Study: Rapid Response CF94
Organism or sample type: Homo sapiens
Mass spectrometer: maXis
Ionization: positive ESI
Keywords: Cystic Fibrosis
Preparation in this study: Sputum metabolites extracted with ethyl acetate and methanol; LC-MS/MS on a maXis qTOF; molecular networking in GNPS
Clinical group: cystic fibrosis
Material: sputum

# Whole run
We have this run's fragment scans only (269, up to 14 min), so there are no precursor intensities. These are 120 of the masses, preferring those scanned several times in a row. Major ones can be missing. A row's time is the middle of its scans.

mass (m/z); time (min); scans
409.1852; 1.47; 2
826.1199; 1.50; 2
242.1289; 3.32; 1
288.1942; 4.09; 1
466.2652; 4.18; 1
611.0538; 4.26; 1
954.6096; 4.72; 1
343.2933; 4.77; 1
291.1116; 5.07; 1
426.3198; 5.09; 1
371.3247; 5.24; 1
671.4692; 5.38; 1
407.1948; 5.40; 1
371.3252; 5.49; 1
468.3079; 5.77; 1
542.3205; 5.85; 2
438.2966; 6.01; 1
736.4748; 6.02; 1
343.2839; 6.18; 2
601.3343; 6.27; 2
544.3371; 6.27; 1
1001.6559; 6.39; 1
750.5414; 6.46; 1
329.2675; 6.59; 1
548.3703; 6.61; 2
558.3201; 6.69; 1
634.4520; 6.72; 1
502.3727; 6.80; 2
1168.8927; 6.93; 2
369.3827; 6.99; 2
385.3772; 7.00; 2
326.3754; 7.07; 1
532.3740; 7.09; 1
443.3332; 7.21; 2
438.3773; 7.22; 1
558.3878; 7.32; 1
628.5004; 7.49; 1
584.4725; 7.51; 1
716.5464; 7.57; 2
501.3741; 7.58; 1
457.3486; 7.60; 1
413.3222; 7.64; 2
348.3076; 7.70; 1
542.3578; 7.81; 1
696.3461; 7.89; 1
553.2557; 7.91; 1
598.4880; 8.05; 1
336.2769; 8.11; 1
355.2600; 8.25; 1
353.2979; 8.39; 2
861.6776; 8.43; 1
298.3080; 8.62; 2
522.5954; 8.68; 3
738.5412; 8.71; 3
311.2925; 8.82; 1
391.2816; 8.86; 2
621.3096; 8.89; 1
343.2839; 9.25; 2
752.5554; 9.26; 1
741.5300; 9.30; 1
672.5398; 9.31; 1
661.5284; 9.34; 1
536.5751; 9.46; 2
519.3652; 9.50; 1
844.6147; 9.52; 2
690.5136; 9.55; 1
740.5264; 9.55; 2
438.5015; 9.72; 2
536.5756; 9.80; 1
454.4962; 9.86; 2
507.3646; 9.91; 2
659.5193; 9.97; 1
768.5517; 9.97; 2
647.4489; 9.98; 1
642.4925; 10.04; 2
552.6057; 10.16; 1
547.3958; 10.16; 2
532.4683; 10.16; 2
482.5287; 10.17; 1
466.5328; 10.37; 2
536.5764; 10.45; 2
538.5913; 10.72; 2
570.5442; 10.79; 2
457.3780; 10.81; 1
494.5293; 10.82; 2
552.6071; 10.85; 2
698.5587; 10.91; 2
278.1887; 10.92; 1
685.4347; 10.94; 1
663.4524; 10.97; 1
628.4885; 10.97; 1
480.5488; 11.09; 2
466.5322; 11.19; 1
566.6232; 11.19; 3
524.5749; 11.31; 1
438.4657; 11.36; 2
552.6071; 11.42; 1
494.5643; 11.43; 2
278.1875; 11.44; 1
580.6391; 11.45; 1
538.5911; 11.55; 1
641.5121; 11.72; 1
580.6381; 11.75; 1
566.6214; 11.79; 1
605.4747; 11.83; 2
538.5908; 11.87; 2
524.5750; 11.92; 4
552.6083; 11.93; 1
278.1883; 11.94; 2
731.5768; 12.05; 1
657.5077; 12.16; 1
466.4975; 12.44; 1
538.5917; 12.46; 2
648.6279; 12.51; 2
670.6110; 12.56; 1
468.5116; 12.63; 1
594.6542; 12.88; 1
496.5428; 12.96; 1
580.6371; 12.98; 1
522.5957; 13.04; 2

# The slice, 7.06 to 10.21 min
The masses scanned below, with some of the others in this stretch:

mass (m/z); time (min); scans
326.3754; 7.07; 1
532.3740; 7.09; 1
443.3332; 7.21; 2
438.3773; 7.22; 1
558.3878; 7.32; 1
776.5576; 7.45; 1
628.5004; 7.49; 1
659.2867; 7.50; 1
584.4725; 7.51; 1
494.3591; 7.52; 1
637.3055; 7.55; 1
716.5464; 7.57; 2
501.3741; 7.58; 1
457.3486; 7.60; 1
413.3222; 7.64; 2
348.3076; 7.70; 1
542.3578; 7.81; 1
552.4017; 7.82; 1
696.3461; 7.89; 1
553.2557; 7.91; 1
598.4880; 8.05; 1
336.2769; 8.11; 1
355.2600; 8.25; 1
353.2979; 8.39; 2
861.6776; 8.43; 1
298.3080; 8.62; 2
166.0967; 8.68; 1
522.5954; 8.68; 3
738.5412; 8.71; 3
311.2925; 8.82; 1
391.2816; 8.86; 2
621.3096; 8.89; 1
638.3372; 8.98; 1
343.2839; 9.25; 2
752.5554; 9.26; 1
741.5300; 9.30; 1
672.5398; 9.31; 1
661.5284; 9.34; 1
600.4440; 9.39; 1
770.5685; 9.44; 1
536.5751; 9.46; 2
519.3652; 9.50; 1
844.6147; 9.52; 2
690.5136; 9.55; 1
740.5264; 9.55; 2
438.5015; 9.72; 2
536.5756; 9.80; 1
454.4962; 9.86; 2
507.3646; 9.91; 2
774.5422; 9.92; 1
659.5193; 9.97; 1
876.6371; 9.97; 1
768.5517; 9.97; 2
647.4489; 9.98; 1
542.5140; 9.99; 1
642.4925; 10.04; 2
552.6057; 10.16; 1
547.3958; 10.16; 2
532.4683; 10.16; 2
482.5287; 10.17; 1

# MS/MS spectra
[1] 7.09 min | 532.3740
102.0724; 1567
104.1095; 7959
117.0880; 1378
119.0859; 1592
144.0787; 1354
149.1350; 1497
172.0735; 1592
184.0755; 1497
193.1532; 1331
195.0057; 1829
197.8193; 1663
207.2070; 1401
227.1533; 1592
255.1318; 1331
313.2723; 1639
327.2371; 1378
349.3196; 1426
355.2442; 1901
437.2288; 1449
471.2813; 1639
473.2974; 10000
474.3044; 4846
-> Ion formula C26H56NNaO6P+; adduct and structure open.

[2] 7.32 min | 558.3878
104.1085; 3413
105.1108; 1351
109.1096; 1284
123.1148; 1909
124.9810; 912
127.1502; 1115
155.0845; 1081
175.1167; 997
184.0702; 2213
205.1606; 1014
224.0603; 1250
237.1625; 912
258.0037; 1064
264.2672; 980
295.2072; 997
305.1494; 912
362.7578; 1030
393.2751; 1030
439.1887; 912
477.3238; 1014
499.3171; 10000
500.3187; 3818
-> Best ion formula, uncertain: C28H58NNaO6P+.

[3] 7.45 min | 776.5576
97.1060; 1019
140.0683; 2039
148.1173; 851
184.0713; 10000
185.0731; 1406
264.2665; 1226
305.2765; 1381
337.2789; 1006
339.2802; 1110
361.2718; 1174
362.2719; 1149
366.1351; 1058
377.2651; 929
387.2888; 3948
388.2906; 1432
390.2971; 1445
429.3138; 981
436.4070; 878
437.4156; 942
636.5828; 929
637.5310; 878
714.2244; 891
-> Best ion formula, uncertain: C45H79NO7P+.

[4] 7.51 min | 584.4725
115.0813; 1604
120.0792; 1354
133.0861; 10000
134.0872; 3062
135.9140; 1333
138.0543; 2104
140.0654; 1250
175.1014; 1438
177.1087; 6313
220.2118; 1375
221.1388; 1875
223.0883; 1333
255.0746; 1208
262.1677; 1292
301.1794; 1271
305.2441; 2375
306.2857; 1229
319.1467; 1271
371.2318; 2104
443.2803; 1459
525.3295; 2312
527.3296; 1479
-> Best ion formula, uncertain: C30H66NO9+. Much of the strong signal is not assigned to this ion.

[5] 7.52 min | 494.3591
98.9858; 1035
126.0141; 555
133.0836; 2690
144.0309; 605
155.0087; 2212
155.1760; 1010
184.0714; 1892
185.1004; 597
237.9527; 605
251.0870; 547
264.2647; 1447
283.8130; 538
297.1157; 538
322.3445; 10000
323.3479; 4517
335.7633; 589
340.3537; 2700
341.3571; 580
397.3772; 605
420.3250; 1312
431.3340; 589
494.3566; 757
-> Best ion formula, uncertain: C25H53NO6P+.

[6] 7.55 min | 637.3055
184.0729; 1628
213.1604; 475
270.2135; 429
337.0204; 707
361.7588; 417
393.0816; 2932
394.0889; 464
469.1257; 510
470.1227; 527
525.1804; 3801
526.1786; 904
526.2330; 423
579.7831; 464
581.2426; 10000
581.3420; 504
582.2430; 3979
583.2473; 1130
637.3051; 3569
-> Best ion formula, uncertain: C33H51O8P2+.
Candidates for C33H50O8P2 [M+H]+, with the chance of each: 0.47 CC(C)(C)c1ccc(OP2(=O)OCC3(CO2)COP(=O)(Oc2ccc(C(C)(C)C)cc2C(C)(C)C)OC3)c(C(C)(C)C)c1; 0.53 other
Peaks: m/z 525.1804 C25H35O8P2+; m/z 581.2426 C29H43O8P2+ loss of C4H8; m/z 637.3051 C33H51O8P2+ (precursor)

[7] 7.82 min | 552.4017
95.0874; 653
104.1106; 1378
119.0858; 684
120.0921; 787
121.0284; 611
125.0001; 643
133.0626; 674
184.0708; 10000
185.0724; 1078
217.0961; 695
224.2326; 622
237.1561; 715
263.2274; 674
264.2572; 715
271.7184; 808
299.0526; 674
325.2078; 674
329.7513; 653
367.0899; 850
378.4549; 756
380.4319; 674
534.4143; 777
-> Ion formula C28H59NO7P+; adduct and structure open.

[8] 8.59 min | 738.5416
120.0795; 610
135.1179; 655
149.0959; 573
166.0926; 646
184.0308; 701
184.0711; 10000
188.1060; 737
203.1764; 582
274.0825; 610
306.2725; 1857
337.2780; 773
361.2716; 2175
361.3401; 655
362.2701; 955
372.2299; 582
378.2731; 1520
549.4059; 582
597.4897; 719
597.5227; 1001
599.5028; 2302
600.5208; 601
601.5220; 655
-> Best ion formula, uncertain: C42H77NO7P+.

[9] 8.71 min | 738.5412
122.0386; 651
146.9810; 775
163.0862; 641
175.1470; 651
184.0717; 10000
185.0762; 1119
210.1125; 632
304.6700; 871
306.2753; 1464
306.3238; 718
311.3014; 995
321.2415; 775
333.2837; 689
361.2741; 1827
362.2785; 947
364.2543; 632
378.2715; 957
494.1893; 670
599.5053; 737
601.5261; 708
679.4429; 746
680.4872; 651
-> Best ion formula, uncertain: C42H77NO7P+.

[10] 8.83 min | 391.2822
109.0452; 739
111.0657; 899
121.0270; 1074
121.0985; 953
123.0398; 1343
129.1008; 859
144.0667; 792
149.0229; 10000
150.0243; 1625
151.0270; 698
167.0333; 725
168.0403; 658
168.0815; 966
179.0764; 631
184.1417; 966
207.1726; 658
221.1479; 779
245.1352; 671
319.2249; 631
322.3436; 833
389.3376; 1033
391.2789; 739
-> Best ion formula, uncertain: C24H39O4+.
Candidates for C24H38O4 [M+H]+, with the chance of each: 0.06 Dioctyl Phthalate, CCCCCCCCOC(=O)c1ccccc1C(=O)OCCCCCCCC; 0.05 2-hexadecoxycarbonylbenzoic acid, CCCCCCCCCCCCCCCCOC(=O)c1ccccc1C(=O)O; 0.03 1-O-heptyl 2-O-nonyl benzene-1,2-dicarboxylate, CCCCCCCCCOC(=O)c1ccccc1C(=O)OCCCCCCC; 0.86 other
Peaks: m/z 149.0229 C8H5O3+; m/z 167.0333 C8H7O4+

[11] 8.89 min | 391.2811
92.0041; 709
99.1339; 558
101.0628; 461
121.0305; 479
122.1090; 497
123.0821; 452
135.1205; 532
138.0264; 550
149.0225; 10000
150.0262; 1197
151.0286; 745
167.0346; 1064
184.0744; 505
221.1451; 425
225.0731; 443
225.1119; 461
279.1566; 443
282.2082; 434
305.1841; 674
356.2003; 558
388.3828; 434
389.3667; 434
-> Likely formula C24H38O4 ([M+H]+, ion C24H39O4+). Likely class: Benzene and substituted derivatives.
Peaks: m/z 149.0225 C8H5O3+; m/z 167.0346 C8H7O4+; m/z 225.1119 C12H17O4+

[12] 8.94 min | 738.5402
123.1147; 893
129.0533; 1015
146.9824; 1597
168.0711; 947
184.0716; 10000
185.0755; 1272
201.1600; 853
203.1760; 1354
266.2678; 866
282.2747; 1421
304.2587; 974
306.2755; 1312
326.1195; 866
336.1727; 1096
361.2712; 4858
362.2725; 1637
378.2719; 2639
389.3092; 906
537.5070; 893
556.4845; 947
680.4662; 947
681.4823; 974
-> Best ion formula, uncertain: C42H77NO7P+.

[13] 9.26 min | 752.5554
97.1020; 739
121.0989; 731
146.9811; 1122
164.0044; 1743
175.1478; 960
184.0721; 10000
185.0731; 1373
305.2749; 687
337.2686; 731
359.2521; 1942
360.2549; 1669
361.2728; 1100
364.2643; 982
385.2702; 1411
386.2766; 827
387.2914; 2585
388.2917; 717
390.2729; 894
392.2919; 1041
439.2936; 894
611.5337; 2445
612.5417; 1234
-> Best ion formula, uncertain: C43H79NO7P+. Likely class: Glycerophospholipids.
Peaks: m/z 97.1020 C7H13+; m/z 175.1478 C13H19+; m/z 360.2549 C22H34NO3+; m/z 361.2728 C23H37O3+; m/z 364.2643 C25H34NO+; m/z 385.2702 C18H42O6P+; m/z 392.2919 C20H43NO4P+

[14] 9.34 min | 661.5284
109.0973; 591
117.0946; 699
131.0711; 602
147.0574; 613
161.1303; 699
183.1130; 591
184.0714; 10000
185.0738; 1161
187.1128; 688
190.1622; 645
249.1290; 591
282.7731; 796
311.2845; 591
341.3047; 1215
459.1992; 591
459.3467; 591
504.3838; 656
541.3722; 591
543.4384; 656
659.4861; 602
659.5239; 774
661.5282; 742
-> Best ion formula, uncertain: C36H74N2O6P+.

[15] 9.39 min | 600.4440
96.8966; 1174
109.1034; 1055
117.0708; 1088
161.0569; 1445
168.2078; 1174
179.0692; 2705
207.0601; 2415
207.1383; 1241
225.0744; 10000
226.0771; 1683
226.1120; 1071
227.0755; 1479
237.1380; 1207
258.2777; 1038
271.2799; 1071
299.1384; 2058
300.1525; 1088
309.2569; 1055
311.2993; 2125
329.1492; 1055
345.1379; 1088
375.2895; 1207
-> Best ion formula, uncertain: C33H62NO8+. This scan alone may not settle the call.

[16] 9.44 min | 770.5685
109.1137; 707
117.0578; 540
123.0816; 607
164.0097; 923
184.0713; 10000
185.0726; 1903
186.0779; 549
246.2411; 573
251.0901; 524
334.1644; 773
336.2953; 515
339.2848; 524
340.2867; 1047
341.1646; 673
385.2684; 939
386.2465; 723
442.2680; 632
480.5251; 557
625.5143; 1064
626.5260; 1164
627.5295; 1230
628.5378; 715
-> Best ion formula, uncertain: C43H81NO8P+.

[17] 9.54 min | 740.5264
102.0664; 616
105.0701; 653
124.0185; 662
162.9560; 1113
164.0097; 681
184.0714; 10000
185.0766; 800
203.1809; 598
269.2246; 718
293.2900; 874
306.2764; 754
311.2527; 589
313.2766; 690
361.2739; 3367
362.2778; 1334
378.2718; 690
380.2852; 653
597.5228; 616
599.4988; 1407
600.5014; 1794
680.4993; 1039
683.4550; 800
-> Best ion formula, uncertain: C41H75NO8P+.

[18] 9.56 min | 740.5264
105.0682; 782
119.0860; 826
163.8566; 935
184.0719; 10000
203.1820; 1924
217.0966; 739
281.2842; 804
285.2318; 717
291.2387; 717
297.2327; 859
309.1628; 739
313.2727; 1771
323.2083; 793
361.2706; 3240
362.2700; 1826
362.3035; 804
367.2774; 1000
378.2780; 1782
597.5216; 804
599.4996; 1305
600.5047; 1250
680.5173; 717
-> Best ion formula, uncertain: C41H75NO8P+.

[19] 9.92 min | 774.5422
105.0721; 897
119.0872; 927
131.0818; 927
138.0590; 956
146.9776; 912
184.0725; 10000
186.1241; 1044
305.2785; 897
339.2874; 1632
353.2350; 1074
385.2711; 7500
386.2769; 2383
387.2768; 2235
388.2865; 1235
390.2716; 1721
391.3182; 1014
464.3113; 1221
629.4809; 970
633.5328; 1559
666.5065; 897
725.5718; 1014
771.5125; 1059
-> Best ion formula, uncertain: C45H77NO7P+.
Peaks: m/z 353.2350 C23H31NO2+•; m/z 385.2711 C18H42O6P+; m/z 388.2865 C24H38NO3+; m/z 464.3113 C23H47NO6P+

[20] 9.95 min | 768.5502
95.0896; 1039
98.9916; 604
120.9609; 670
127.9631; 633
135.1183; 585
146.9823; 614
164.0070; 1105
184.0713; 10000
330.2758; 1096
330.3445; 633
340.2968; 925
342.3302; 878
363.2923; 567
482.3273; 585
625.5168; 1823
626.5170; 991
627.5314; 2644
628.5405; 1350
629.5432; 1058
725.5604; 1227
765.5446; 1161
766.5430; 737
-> Best ion formula, uncertain: C43H79NO8P+.

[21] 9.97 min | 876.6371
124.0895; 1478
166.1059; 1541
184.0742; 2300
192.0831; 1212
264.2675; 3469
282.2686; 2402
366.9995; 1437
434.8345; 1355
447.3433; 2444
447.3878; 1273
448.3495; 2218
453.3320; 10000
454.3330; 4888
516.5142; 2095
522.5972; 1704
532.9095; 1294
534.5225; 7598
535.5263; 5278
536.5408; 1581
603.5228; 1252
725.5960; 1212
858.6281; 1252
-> Best ion formula, uncertain: C47H90NO13+.

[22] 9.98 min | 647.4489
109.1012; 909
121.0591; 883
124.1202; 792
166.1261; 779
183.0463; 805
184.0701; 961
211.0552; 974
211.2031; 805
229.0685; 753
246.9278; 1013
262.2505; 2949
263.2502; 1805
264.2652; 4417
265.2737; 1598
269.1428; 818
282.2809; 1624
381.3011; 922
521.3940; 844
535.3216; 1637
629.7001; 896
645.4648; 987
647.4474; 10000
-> Best ion formula, uncertain: C36H64NaO8+. Another ion of the same compound would help confirm this. Much of the strong signal is not assigned to this ion.

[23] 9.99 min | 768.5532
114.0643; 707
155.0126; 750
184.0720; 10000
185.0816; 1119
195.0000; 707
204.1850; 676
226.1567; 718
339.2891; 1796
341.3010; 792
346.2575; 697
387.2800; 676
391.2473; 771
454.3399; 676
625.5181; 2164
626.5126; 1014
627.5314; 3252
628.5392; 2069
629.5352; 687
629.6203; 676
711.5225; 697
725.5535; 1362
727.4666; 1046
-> Ion formula C43H79NO8P+; adduct and structure open.

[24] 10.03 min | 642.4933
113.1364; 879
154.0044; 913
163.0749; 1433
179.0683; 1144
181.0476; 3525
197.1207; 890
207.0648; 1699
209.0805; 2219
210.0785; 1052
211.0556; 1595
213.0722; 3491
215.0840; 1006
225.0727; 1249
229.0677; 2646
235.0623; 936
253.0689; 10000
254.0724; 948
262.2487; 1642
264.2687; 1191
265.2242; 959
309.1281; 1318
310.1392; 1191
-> Best ion formula, uncertain: C36H68NO8+. This scan alone may not settle the call.

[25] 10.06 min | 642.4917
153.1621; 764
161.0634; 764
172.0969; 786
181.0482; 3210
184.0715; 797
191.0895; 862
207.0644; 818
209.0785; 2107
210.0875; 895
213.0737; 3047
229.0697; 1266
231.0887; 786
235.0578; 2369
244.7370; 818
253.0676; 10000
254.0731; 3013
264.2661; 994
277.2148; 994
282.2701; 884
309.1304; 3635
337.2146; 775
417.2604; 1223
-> Likely formula C36H64O8 ([M+NH4]+, ion C36H68NO8+).

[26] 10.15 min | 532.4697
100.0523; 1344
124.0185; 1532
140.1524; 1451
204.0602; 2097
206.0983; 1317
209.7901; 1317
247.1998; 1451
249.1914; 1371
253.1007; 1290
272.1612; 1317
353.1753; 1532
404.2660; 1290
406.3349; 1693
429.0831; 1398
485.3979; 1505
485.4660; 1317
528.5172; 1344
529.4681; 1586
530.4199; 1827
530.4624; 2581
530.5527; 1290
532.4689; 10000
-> Best ion formula, uncertain: C32H63NNaO3+. Another ion of the same compound would help confirm this. Much of the strong signal is not assigned to this ion.

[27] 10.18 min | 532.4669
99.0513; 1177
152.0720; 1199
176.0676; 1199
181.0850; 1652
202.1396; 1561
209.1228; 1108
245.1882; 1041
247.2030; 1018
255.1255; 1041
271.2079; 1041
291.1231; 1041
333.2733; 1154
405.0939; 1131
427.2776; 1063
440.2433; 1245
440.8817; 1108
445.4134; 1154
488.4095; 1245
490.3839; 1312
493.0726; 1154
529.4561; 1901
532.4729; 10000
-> Best ion formula, uncertain: C32H63NNaO3+. Another ion of the same compound would help confirm this.

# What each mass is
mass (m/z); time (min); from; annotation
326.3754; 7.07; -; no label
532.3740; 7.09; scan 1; probably C26H56NNaO6P+
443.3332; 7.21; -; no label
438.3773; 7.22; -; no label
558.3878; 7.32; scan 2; tentatively C28H58NNaO6P+
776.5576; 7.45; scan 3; tentatively C45H79NO7P+
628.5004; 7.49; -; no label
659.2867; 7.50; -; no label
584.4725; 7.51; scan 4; tentatively C30H66NO9+ (the spectrum may be mixed)
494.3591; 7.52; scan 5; tentatively C25H53NO6P+
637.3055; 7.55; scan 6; tentatively C33H51O8P2+
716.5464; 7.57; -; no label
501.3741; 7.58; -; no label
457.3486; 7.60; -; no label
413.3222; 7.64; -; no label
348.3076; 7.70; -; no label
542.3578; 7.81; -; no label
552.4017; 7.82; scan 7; probably C28H59NO7P+
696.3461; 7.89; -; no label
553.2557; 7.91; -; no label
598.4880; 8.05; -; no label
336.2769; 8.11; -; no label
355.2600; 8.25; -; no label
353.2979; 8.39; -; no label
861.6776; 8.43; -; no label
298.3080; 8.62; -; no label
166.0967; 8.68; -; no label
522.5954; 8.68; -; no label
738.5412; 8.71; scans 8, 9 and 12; tentatively C42H77NO7P+
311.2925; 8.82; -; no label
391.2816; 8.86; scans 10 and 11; probably C24H38O4 [M+H]+
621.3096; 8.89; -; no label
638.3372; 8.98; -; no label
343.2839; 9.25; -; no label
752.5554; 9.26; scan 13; tentatively C43H79NO7P+
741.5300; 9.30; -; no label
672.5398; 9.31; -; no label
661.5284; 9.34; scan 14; tentatively C36H74N2O6P+
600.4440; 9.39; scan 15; tentatively C33H62NO8+
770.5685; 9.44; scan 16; tentatively C43H81NO8P+
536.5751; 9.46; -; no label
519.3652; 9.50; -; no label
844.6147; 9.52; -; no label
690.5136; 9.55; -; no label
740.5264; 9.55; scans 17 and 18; tentatively C41H75NO8P+
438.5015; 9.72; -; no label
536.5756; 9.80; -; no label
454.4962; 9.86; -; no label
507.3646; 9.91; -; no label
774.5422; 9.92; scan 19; tentatively C45H77NO7P+
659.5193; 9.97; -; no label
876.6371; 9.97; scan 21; tentatively C47H90NO13+
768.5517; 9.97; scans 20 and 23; tentatively C43H79NO8P+
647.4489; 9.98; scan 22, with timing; probably [M+Na]+ of the molecule that gives 642.4925 (C36H64O8)
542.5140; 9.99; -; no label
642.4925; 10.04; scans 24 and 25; probably C36H64O8 [M+NH4]+
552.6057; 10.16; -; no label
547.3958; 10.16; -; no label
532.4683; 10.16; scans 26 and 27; tentatively C32H63NNaO3+ (the spectrum may be mixed)
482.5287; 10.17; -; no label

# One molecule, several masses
- At 10.04 min, 2 masses probably come from one molecule, C36H64O8: 642.4925 [M+NH4]+ and 647.4489 [M+Na]+.